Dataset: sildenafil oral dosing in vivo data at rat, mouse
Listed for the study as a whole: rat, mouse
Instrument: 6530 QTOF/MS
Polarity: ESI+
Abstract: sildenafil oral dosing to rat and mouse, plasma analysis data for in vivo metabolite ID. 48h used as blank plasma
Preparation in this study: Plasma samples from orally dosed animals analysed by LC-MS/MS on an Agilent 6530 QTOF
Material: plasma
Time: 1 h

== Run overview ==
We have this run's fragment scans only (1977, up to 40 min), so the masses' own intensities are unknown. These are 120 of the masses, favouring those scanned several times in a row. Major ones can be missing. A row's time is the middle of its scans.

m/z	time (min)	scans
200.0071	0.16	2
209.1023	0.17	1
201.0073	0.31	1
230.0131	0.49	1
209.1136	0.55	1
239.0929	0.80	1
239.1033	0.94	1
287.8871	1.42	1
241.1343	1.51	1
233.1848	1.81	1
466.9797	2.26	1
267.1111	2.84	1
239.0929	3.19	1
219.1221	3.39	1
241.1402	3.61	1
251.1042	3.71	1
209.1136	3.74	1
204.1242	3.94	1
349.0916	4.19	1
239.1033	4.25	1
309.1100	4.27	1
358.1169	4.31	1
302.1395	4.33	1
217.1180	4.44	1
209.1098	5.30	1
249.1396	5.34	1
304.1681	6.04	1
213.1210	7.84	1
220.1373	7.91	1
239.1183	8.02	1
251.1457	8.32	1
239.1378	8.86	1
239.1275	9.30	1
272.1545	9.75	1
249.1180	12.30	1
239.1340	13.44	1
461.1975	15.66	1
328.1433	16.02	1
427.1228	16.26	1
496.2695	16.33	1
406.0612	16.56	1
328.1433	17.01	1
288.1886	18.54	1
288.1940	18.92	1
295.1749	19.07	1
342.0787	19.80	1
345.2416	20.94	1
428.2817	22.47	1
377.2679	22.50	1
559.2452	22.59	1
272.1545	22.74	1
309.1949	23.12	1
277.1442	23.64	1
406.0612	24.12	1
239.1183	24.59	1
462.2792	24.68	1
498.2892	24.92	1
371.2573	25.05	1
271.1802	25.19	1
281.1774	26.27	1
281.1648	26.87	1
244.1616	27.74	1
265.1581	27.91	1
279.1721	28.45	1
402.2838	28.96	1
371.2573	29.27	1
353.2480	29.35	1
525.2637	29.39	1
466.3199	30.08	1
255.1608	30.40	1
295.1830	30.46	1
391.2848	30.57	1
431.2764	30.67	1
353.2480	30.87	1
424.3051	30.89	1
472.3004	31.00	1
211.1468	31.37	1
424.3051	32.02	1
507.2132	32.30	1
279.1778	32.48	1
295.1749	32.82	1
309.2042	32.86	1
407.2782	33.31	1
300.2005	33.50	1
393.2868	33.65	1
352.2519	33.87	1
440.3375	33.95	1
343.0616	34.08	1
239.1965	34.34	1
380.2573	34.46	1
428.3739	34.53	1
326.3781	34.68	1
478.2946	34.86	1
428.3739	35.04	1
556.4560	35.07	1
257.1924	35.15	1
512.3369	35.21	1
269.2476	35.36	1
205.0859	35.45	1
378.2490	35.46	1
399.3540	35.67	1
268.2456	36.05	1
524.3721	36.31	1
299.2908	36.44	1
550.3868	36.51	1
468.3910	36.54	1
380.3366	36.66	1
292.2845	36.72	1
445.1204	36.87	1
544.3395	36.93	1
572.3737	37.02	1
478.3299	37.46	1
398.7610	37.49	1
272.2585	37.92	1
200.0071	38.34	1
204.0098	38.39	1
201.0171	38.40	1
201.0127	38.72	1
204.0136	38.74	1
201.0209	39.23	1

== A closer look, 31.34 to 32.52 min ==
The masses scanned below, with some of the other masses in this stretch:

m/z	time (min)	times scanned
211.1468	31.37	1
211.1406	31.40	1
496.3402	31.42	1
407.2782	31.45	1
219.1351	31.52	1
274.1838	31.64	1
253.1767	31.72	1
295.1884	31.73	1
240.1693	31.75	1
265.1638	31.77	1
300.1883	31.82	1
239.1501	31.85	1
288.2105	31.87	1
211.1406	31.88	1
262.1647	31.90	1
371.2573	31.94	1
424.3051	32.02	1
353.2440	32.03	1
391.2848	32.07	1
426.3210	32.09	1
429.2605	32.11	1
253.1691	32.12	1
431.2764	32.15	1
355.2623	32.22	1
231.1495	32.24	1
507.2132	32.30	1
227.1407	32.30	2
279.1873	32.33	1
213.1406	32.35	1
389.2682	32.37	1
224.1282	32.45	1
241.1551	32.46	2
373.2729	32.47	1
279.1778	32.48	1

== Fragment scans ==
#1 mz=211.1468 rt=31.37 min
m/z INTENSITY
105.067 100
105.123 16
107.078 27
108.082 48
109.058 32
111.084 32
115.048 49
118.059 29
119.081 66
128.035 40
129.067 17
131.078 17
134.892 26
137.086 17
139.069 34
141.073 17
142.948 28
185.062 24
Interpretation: Low-mass fragments fit 108.082 C7H10N+.

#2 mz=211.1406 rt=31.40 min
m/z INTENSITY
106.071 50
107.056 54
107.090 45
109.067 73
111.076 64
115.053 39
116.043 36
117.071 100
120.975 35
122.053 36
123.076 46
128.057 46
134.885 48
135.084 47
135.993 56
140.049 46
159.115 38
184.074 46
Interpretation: Unknown.

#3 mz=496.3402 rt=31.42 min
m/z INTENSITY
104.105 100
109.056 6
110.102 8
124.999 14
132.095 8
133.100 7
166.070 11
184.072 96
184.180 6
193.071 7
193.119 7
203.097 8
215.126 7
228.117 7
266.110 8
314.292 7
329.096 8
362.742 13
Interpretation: Composition C24H51NO7P+; not identified further.

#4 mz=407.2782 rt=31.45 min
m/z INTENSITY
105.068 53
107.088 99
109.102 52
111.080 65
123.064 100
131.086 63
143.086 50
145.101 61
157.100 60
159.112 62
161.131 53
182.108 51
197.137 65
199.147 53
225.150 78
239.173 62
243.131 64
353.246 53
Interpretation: Mass differences fit 3 H2O to 353.246. Tentative composition C24H39O5+. This scan alone may not settle the call. Much of the strong signal is not assigned to this ion.

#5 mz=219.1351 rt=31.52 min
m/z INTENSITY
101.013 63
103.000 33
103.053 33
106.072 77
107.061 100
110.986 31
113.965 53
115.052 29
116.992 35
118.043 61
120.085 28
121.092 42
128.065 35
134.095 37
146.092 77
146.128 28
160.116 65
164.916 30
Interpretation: Unassigned.

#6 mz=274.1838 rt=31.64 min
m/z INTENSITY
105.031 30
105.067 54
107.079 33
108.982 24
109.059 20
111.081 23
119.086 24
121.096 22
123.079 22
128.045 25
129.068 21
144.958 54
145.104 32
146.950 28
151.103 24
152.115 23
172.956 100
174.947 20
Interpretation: Low-mass fragments fit 111.081 C7H11O+.

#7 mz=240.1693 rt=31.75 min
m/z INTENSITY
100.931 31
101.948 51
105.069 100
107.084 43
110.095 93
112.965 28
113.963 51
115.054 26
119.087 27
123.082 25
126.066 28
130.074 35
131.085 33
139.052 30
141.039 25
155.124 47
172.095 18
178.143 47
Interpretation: Low-mass fragments fit 105.069 C8H9+.

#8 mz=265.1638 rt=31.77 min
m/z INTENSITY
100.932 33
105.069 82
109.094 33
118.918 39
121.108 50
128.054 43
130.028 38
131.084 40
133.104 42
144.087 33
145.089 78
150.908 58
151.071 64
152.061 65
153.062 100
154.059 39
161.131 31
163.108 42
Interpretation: Unassigned.

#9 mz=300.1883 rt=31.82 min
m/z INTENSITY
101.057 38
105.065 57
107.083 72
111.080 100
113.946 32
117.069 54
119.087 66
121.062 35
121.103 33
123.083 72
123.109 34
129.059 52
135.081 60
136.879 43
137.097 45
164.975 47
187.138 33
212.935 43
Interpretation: No confident match or formula.

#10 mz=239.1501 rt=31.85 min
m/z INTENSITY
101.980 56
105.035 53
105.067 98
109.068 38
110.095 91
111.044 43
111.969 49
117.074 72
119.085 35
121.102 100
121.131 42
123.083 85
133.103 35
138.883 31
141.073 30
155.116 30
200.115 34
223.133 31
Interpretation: Tentative composition C11H19N4O2+. The call may need more than this one scan. Much of the strong signal is not assigned to this ion.

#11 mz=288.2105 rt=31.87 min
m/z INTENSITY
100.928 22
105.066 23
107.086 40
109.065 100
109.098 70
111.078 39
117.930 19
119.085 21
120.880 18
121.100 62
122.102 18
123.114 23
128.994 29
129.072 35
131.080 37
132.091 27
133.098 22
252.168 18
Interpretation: No annotation.

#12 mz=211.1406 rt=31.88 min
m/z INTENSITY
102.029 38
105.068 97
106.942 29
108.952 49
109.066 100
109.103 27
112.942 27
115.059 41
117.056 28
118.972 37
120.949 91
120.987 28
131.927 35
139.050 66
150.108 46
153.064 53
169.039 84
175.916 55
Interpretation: No confident match or formula.

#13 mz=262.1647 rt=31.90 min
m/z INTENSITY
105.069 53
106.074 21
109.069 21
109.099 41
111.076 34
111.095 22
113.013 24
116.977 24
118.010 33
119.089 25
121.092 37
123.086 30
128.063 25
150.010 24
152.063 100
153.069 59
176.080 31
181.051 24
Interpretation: Tentative composition C12H24NO5+. The call may need more than this one scan. Much of the strong signal is not assigned to this ion.

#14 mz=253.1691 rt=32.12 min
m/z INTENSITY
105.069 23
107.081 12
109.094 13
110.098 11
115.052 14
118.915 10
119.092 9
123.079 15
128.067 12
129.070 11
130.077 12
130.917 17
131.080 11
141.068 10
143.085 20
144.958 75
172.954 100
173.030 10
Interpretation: Low-mass fragments fit 143.085 C11H11+, 129.070 C10H9+, 107.081 C3H11N2O2+.

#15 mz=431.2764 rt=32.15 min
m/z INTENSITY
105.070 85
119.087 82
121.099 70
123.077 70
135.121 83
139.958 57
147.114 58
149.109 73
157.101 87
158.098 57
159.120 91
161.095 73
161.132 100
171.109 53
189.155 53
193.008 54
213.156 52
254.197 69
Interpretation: Composition C24H40NaO5+; not identified further. Another ion of the same compound would help confirm this. Much of the strong signal is not assigned to this ion.

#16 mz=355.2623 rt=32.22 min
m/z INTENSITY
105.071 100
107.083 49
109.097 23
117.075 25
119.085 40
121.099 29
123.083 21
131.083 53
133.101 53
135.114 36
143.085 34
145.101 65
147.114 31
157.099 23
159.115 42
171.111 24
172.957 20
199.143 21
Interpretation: Peaks explained: 145.101 C11H13+, 105.071 C8H9+. Tentative composition C24H35O2+. Much of the strong signal is not assigned to this ion.

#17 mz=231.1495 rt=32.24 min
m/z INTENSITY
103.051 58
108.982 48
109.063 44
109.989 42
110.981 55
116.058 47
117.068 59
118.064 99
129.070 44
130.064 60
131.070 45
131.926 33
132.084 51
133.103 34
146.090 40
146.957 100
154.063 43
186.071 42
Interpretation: Low-mass fragments fit 129.070 C10H9+.

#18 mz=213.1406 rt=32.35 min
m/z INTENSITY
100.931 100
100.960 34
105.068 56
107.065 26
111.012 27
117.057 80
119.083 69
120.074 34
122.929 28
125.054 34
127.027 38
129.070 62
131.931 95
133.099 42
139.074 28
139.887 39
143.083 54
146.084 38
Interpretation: Low-mass fragments fit 129.070 C10H9+.

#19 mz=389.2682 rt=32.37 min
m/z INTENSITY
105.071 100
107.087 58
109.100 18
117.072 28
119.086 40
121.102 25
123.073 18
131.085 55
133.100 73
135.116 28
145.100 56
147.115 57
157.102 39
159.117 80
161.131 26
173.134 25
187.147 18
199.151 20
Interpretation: Tentative composition C24H37O4+.

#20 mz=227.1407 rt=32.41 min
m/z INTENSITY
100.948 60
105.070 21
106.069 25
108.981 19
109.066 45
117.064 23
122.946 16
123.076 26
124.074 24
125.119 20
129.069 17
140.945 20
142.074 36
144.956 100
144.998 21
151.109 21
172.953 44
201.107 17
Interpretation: Low-mass fragments fit 109.066 C7H9O+, 105.070 C8H9+.

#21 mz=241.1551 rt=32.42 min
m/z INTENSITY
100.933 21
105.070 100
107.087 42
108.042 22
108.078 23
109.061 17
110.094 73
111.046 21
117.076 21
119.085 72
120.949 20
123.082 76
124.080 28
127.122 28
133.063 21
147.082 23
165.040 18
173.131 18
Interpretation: Tentative composition C12H21N2O3+. Much of the strong signal is not assigned to this ion.

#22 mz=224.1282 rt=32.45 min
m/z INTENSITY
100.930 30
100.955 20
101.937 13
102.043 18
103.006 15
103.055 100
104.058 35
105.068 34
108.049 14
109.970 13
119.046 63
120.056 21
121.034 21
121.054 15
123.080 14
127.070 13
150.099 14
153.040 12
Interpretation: Tentative composition C12H18NO3+. Much of the strong signal is not assigned to this ion.

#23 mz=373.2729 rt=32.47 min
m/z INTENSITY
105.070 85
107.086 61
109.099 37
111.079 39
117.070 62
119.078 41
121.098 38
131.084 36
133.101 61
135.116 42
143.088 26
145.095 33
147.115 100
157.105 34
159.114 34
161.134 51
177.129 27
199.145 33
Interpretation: Peaks explained: 117.070 C9H9+, 105.070 C8H9+. Tentative composition C24H37O3+. Much of the strong signal is not assigned to this ion.

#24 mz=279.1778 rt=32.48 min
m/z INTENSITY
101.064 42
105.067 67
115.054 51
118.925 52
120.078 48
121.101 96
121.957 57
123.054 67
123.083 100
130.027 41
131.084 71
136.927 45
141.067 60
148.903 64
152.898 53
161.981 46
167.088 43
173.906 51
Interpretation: Low-mass fragments fit 121.101 C9H13+.

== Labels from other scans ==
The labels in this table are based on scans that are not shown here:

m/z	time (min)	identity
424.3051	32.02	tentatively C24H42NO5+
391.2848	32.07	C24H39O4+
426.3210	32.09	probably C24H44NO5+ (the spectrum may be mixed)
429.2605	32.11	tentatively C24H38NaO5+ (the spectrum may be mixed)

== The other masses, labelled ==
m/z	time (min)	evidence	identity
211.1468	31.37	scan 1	unlabelled
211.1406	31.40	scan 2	unlabelled
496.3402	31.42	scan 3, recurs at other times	probably C24H51NO7P+ (perhaps background, or a peak's tail)
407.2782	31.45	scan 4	tentatively C24H39O5+ (the spectrum may be mixed)
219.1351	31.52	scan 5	unlabelled
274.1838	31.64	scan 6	unlabelled
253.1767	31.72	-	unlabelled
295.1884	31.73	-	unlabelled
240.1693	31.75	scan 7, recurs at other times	unlabelled (perhaps background, or a peak's tail)
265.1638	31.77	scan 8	unlabelled
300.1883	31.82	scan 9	unlabelled
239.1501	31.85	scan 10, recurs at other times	tentatively C11H19N4O2+ (the spectrum may be mixed) (perhaps background, or a peak's tail)
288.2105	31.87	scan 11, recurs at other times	unlabelled (perhaps background, or a peak's tail)
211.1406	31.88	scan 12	unlabelled
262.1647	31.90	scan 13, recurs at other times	tentatively C12H24NO5+ (the spectrum may be mixed) (perhaps background, or a peak's tail)
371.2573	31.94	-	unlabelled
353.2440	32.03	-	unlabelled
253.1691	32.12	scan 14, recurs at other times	unlabelled (perhaps background, or a peak's tail)
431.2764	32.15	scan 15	probably C24H40NaO5+ (the spectrum may be mixed)
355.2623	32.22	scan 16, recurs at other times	tentatively C24H35O2+ (the spectrum may be mixed) (perhaps background, or a peak's tail)
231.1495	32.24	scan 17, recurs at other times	unlabelled (perhaps background, or a peak's tail)
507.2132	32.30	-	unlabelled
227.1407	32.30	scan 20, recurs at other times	unlabelled (perhaps background, or a peak's tail)
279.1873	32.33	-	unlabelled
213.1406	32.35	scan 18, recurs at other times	unlabelled (perhaps background, or a peak's tail)
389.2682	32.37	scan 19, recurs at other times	tentatively C24H37O4+ (perhaps background, or a peak's tail)
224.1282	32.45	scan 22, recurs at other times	tentatively C12H18NO3+ (the spectrum may be mixed) (perhaps background, or a peak's tail)
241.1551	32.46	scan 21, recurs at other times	tentatively C12H21N2O3+ (the spectrum may be mixed) (perhaps background, or a peak's tail)
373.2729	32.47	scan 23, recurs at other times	tentatively C24H37O3+ (the spectrum may be mixed) (perhaps background, or a peak's tail)
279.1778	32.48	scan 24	unlabelled